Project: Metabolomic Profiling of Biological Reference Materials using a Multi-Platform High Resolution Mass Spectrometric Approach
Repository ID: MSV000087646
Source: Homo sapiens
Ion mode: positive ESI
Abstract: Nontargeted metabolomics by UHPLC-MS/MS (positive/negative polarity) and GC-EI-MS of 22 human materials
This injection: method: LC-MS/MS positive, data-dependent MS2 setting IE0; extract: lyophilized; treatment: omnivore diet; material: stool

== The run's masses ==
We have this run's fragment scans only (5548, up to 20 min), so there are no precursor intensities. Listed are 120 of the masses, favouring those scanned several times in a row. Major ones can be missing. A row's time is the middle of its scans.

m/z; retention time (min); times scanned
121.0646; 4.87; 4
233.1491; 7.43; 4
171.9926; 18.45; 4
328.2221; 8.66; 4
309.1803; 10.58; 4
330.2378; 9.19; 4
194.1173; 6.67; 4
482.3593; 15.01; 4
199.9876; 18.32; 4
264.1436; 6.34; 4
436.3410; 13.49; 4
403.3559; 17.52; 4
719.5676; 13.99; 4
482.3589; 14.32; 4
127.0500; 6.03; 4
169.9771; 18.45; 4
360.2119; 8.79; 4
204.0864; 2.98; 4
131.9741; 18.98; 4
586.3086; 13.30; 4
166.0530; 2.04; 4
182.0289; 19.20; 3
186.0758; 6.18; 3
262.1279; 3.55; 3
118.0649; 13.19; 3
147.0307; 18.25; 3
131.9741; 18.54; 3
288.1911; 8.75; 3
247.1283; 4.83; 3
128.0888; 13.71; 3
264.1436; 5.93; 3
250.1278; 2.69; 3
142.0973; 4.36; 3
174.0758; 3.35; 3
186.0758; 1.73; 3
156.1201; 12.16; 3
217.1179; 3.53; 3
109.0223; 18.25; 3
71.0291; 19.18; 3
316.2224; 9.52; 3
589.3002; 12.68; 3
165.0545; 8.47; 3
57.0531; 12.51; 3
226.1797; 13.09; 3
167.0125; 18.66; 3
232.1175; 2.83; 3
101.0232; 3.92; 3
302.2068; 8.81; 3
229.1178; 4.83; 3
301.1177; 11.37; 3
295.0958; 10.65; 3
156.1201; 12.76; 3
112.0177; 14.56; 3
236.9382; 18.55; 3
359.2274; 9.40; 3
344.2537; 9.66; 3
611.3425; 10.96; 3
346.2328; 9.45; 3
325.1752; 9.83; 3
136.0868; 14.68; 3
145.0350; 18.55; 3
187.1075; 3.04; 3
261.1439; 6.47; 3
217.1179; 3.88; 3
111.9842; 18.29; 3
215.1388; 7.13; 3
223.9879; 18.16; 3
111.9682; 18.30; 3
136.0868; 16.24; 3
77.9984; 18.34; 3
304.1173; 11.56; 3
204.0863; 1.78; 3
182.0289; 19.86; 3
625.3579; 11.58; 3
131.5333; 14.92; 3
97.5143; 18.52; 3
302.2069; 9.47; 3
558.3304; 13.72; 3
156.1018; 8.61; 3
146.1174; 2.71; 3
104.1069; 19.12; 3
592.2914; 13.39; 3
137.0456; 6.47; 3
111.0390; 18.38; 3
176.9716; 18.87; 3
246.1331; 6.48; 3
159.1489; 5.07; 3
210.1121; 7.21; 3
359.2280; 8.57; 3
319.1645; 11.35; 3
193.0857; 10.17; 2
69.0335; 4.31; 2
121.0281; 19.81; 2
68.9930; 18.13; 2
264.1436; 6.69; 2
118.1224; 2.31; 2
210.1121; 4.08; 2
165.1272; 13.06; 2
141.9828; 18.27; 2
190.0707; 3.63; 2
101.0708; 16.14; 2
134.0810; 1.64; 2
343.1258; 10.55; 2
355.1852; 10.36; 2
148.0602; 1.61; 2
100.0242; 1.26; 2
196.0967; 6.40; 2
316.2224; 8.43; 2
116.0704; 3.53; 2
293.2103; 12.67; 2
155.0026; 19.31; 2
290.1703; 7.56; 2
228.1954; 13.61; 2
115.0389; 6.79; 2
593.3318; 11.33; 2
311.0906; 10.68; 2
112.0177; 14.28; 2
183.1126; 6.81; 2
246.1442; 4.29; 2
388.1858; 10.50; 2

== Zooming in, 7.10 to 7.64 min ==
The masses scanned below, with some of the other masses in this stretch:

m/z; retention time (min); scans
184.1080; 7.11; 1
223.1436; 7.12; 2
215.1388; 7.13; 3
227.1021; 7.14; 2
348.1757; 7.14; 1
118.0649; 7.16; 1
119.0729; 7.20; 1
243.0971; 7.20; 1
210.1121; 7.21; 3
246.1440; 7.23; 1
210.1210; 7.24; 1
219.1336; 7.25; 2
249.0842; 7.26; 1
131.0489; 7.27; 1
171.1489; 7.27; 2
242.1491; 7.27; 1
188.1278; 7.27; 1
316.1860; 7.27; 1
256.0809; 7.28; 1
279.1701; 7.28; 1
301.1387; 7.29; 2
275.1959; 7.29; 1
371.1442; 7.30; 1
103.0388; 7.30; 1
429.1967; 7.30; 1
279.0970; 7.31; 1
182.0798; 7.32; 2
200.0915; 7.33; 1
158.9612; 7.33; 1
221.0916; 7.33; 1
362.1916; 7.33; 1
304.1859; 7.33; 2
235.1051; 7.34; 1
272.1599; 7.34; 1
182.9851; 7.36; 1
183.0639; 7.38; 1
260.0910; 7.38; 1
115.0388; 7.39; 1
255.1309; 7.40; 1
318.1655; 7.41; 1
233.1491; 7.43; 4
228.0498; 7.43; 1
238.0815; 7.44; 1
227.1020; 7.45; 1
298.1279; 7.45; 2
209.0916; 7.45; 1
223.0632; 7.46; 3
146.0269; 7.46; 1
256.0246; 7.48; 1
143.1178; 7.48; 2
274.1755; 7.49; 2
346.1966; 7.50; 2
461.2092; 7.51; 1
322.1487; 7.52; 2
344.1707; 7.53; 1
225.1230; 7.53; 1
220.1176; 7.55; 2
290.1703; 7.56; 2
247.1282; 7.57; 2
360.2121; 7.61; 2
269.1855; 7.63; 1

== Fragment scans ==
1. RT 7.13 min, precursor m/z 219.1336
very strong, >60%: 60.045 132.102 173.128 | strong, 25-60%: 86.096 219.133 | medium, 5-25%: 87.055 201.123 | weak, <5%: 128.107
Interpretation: C9H18N2O4, seen as [M+H]+. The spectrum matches Serylleucine, CC(C)CC(NC(=O)C(N)CO)C(=O)O (MSI level 2). A positional isomer or stereoisomer could give the same spectrum.
Peak assignments:
- 60.045 C2H6NO+
- 86.096 C5H12N+
- 87.055 C3H7N2O+
- 128.107 C7H14NO+
- 132.102 C6H14NO2+
- 173.128 C8H17N2O2+
- 201.123 C9H17N2O3+
- 219.133 C9H19N2O4+ (precursor)

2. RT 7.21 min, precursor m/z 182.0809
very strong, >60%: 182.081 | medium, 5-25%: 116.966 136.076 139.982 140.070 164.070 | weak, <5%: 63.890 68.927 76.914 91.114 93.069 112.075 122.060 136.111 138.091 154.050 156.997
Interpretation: Tentative composition C9H12NO3+.

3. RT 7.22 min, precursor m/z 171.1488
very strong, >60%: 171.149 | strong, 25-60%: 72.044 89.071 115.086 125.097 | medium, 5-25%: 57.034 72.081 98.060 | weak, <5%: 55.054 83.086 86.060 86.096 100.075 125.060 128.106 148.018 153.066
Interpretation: Ion C9H19N2O+, likely [M+H]+ of C9H18N2O; structure open.
Peak assignments:
- 55.054 C4H7+
- 57.034 C3H5O+
- 72.044 C3H6NO+
- 72.081 C4H10N+
- 83.086 C6H11+
- 86.096 C5H12N+
- 89.071 C3H9N2O+
- 98.060 C5H8NO+
- 115.086 C5H11N2O+
- 128.106 C7H14NO+
- 171.149 C9H19N2O+ (precursor)
Chance of each structure for C9H18N2O [M+H]+:
- 3-Cyclohexyl-1,1-dimethylurea, CN(C)C(=O)NC1CCCCC1 (0.12)
- not listed (0.88)

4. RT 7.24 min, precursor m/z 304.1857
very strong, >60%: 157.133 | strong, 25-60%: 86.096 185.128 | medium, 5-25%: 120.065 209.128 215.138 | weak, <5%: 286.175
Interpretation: Ion C13H26N3O5+, likely [M+H]+ of C13H25N3O5; structure open.
Peak assignments:
- 86.096 C5H12N+
- 120.065 C4H10NO3+
- 157.133 C8H17N2O+
- 185.128 C9H17N2O2+
- 209.128 C11H17N2O2+
- 215.138 C10H19N2O3+
- 286.175 C13H24N3O4+

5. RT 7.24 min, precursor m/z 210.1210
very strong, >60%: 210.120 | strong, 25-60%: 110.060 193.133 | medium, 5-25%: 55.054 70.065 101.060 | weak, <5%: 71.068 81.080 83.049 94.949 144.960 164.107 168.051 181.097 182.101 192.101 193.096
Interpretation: Small ions: 101.060 C5H9O2+, 83.049 C5H7O+, 70.065 C4H8N+, 55.054 C4H7+.

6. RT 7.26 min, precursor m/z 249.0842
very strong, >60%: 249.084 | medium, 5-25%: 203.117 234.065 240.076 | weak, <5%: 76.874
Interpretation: Ion formula C10H14N2NaO4+; adduct and structure open. This ion alone may not settle the call.

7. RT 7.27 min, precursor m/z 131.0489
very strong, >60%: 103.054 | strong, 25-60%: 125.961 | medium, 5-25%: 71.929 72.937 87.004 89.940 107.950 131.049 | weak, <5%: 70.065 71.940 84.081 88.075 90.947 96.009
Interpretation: [M+H-H2O]+ of C9H8O2; best candidate, uncertain: Cinnamic acid, O=C(O)C=Cc1ccccc1.

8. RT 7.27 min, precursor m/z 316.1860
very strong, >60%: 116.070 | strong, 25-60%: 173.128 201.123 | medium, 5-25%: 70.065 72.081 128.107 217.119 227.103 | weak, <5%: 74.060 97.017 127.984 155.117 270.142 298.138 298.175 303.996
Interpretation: [M+H]+ of C14H25N3O5; a weak lead is Thr-Val-Pro, CC(C)C(NC(=O)C(N)C(C)O)C(=O)N1CCCC1C(=O)O or something close to it.
Peak assignments:
- 70.065 C4H8N+
- 72.081 C4H10N+
- 116.070 C5H10NO2+
- 128.107 C7H14NO+
- 173.128 C8H17N2O2+
- 201.123 C9H17N2O3+
- 217.119 C9H17N2O4+
- 227.103 C10H15N2O4+
Chance of each structure for C14H25N3O5 [M+H]+:
- Thr-Val-Pro, CC(C)C(NC(=O)C(N)C(C)O)C(=O)N1CCCC1C(=O)O (0.24)
- Val-Thr-Pro, CC(C)C(N)C(=O)NC(C(=O)N1CCCC1C(=O)O)C(C)O (0.09)
- not listed (0.67)

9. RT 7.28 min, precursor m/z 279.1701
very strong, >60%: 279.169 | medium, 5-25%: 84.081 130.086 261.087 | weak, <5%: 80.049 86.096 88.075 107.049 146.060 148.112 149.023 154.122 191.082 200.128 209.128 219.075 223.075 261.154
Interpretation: Tentative composition C15H23N2O3+. Class: Carboxylic acids and derivatives.
Peak assignments:
- 80.049 C5H6N+
- 84.081 C5H10N+
- 86.096 C5H12N+
- 88.075 C4H10NO+
- 107.049 C7H7O+
- 130.086 C6H12NO2+
- 146.060 C9H8NO+
- 148.112 C10H14N+
- 149.023 C8H5O3+
- 154.122 C9H16NO+
- 191.082 C10H11N2O2+
- 200.128 C10H18NO3+
- 209.128 C11H17N2O2+
- 279.169 C15H23N2O3+ (precursor)

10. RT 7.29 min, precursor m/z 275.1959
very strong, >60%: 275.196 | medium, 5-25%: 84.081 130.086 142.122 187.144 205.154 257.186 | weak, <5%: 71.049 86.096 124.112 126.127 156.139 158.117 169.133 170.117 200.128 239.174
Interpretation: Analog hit: a known compound | CC(=O)NC(CCCCNC(C)CO)C(=O)O | [M+H]+ | delta +28.0313 | +C2H4. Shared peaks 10, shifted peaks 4. So [M+H]+ of C13H26N2O4. The link is tentative.
Peak assignments:
- 84.081 C5H10N+
- 86.096 C5H12N+
- 124.112 C8H14N+
- 126.127 C8H16N+
- 130.086 C6H12NO2+
- 142.122 C8H16NO+
- 158.117 C8H16NO2+
- 169.133 C9H17N2O+
- 170.117 C9H16NO2+
- 187.144 C9H19N2O2+
- 200.128 C10H18NO3+
- 205.154 C9H21N2O3+
- 239.174 C13H23N2O2+
- 257.186 C13H25N2O3+
- 275.196 C13H27N2O4+ (precursor)

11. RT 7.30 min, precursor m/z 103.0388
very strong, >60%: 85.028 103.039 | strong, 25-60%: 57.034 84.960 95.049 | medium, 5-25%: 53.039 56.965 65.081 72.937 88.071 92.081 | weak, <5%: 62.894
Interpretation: Ion formula C4H7O3+; adduct and structure open. This scan alone may not settle the call.

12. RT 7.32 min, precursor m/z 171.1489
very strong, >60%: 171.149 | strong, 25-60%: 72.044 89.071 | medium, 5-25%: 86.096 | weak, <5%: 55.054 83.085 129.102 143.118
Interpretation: Ion C9H19N2O+, likely [M+H]+ of C9H18N2O; structure open.
Peak assignments:
- 72.044 C3H6NO+
- 83.085 C6H11+
- 86.096 C5H12N+
- 89.071 C3H9N2O+
- 143.118 C7H15N2O+
- 171.149 C9H19N2O+ (precursor)
Chance of each structure for C9H18N2O [M+H]+:
- 3-Cyclohexyl-1,1-dimethylurea, CN(C)C(=O)NC1CCCCC1 (0.28)
- not listed (0.72)

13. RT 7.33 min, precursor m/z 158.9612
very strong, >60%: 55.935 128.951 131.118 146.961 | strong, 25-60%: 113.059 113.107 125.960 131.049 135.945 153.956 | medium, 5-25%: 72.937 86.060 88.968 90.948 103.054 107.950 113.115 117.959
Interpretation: Reads as inorganic or metal-containing ion.

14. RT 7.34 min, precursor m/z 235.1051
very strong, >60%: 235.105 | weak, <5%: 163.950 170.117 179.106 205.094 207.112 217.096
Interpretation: Ion formula C10H16N2NaO3+; adduct and structure open. This ion alone may not settle the call.

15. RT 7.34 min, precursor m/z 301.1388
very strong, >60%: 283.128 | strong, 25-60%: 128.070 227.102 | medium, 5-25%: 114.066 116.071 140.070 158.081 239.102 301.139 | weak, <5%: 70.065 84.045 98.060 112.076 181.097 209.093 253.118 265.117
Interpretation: Ion C13H21N2O6+, likely [M+H]+ of C13H20N2O6; structure open.
Peak assignments:
- 98.060 C5H8NO+
- 116.071 C5H10NO2+
- 128.070 C6H10NO2+
- 140.070 C7H10NO2+
- 158.081 C7H12NO3+
- 227.102 C10H15N2O4+
- 239.102 C11H15N2O4+
- 283.128 C13H19N2O5+
- 301.139 C13H21N2O6+ (precursor)
Chance of each structure for C13H20N2O6 [M+H]+:
- O=C(O)C1CCCN1C(=O)C1CCC(=O)N1CC(O)CO (in silico) (0.12)
- not listed (0.88)

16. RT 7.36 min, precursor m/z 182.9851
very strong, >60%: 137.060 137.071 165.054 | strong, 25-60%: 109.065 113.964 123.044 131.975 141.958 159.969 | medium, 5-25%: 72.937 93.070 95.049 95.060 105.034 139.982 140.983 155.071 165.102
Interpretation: Reads as inorganic or metal-containing ion. This scan alone may not settle the call.

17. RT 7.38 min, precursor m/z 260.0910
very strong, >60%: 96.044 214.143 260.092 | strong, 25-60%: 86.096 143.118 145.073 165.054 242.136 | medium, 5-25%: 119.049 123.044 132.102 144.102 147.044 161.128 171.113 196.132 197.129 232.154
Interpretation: Tentative composition C14H14NO4+. This spectrum alone may not be enough to confirm it.

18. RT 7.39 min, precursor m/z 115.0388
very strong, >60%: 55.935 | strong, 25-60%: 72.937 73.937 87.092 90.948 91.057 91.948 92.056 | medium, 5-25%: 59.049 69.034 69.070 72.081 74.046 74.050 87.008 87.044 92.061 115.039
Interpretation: Ion formula C5H7O3+; adduct and structure open. Possibly formed in the source. Much of the strong signal is not assigned to this ion.

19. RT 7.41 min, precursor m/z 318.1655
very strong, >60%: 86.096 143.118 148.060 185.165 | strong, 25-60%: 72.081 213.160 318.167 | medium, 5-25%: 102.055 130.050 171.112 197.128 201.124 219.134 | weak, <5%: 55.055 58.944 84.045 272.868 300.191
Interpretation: [M+H]+ of C13H23N3O6; a weak lead is Leu-Gly-Glu, CC(C)CC(N)C(=O)NCC(=O)NC(CCC(=O)O)C(=O)O or something close to it.
Peak assignments:
- 72.081 C4H10N+
- 86.096 C5H12N+
- 102.055 C4H8NO2+
- 130.050 C5H8NO3+
- 143.118 C7H15N2O+
- 148.060 C5H10NO4+
- 171.112 C8H15N2O2+
- 185.165 C10H21N2O+
- 197.128 C10H17N2O2+
- 201.124 C9H17N2O3+
- 213.160 C11H21N2O2+
- 219.134 C9H19N2O4+
- 318.167 C13H24N3O6+ (precursor)

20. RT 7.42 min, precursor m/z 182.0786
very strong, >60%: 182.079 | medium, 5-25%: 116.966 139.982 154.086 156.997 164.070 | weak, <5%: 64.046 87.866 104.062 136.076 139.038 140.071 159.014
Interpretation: Ion formula C7H13NNaO3+; adduct and structure open. This ion alone may not settle the call.

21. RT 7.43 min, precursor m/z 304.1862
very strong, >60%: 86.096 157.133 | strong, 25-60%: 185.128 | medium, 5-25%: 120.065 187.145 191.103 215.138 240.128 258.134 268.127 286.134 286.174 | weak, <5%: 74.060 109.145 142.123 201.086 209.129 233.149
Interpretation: Ion C13H26N3O5+, likely [M+H]+ of C13H25N3O5; structure open. Class: Polypeptides.
Peak assignments:
- 86.096 C5H12N+
- 120.065 C4H10NO3+
- 157.133 C8H17N2O+
- 185.128 C9H17N2O2+
- 187.145 C9H19N2O2+
- 191.103 C7H15N2O4+
- 209.129 C11H17N2O2+
- 215.138 C10H19N2O3+
- 233.149 C10H21N2O4+
- 258.134 C12H20NO5+
Chance of each structure for C13H25N3O5 [M+H]+:
- Ile-Ala-Thr, CCC(C)C(N)C(=O)NC(C)C(=O)NC(C(=O)O)C(C)O (0.23)
- Ile-Thr-Ala, CCC(C)C(N)C(=O)NC(C(=O)NC(C)C(=O)O)C(C)O (0.04)
- not listed (0.73)

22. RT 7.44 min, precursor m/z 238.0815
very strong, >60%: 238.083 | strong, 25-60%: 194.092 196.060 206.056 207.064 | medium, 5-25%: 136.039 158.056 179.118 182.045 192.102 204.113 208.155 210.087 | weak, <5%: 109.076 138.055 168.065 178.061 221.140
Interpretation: Tentative composition C10H12N3O4+. This scan alone may not settle the call.
Peak assignments:
- 109.076 C6H9N2+
- 136.039 C7H6NO2+
- 138.055 C7H8NO2+
- 158.056 C5H8N3O3+
- 168.065 C8H10NO3+
- 178.061 C8H8N3O2+
- 182.045 C8H8NO4+
- 194.092 C9H12N3O2+
- 196.060 C9H10NO4+
- 206.056 C9H8N3O3+
- 207.064 C9H9N3O3+•
- 210.087 C9H12N3O3+
- 238.083 C10H12N3O4+ (precursor)

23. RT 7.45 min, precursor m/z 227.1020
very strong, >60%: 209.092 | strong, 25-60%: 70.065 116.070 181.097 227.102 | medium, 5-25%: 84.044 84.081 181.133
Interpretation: [M+H]+ of C10H14N2O4; a weak lead is Cyclo(Pro-Glu), O=C(O)CCC1NC(=O)C2CCCN2C1=O or something close to it.
Peak assignments:
- 70.065 C4H8N+
- 84.044 C4H6NO+
- 84.081 C5H10N+
- 116.070 C5H10NO2+
- 181.097 C9H13N2O2+
- 209.092 C10H13N2O3+
- 227.102 C10H15N2O4+ (precursor)

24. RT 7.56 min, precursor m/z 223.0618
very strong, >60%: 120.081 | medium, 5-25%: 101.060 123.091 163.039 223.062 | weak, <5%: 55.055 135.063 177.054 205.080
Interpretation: Small ions: 123.091 C7H11N2+, 120.081 C8H10N+, 101.060 C5H9O2+.

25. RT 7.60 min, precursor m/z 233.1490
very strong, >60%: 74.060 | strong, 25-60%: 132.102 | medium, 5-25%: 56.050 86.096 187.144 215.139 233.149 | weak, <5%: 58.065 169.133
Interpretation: Ion C10H21N2O4+, likely [M+H]+ of C10H20N2O4; structure open.
Peak assignments:
- 56.050 C3H6N+
- 74.060 C3H8NO+
- 86.096 C5H12N+
- 132.102 C6H14NO2+
- 187.144 C9H19N2O2+
- 215.139 C10H19N2O3+
- 233.149 C10H21N2O4+ (precursor)

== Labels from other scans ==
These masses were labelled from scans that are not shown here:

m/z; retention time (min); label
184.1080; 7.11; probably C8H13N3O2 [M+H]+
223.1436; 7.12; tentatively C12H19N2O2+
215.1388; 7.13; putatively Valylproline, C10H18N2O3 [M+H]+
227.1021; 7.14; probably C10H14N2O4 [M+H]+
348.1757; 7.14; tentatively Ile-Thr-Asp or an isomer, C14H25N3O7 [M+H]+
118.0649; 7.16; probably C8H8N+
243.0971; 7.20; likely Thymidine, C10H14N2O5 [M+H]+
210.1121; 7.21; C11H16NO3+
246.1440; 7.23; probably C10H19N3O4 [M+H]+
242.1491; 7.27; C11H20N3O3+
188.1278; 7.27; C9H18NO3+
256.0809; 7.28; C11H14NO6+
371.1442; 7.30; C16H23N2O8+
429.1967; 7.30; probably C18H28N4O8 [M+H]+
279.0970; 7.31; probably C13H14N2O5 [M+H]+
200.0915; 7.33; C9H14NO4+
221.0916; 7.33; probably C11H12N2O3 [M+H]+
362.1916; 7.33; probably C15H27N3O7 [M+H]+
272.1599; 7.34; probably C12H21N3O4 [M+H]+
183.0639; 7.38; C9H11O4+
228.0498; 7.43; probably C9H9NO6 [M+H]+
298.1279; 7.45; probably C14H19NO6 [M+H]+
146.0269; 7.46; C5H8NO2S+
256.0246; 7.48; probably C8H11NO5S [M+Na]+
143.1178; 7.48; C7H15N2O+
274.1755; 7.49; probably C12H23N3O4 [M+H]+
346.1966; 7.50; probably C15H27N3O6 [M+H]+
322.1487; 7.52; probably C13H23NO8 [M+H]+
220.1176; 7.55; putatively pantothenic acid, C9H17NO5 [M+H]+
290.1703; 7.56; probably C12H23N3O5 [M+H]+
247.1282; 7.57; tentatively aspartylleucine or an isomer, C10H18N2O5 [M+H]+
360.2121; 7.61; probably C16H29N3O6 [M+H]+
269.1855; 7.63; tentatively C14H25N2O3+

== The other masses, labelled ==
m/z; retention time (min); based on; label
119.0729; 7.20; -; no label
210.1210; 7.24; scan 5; no label
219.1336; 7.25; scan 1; putatively Serylleucine or an isomer, C9H18N2O4 [M+H]+
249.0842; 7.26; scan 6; probably C10H14N2NaO4+
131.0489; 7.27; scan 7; tentatively Cinnamic acid, C9H8O2 [M+H-H2O]+
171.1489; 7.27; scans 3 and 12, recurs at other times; probably C9H18N2O [M+H]+ (perhaps background, or a peak's tail)
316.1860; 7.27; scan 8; tentatively Thr-Val-Pro or an isomer, C14H25N3O5 [M+H]+
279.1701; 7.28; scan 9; tentatively C15H23N2O3+
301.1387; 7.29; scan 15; probably C13H20N2O6 [M+H]+
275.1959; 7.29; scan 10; probably C13H26N2O4 [M+H]+
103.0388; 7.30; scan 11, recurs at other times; probably C4H7O3+ (perhaps background, or a peak's tail)
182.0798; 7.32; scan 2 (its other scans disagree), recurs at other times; tentatively C9H12NO3+ (perhaps background, or a peak's tail)
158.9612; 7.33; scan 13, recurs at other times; probably an inorganic or metal-containing ion (perhaps background, or a peak's tail)
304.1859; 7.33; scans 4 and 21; probably C13H25N3O5 [M+H]+
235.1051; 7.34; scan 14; probably C10H16N2NaO3+
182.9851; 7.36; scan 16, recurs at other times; probably an inorganic or metal-containing ion (perhaps background, or a peak's tail)
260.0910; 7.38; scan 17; tentatively C14H14NO4+
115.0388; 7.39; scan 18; probably C5H7O3+ (the spectrum may be mixed)
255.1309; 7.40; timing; probably [M+Na]+ of the molecule that gives 233.1491 (C10H20N2O4)
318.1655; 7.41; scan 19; tentatively Leu-Gly-Glu or an isomer, C13H23N3O6 [M+H]+
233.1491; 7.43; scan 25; probably C10H20N2O4 [M+H]+
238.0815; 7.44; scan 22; tentatively C10H12N3O4+
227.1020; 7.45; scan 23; tentatively Cyclo(Pro-Glu) or an isomer, C10H14N2O4 [M+H]+
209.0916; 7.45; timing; probably [M+H-H2O]+ of the molecule that gives 227.1020 (tentatively Cyclo(Pro-Glu) or an isomer)
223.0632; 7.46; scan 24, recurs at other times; no label (perhaps background, or a peak's tail)
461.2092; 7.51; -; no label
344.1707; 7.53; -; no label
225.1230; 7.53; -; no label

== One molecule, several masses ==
- At 7.43 min, 2 masses probably come from one molecule, C10H20N2O4: 233.1491 [M+H]+ and 255.1309 [M+Na]+.
- At 7.45 min, 2 masses probably come from one molecule, tentatively Cyclo(Pro-Glu) or an isomer (C10H14N2O4): 227.1020 [M+H]+ and 209.0916 [M+H-H2O]+.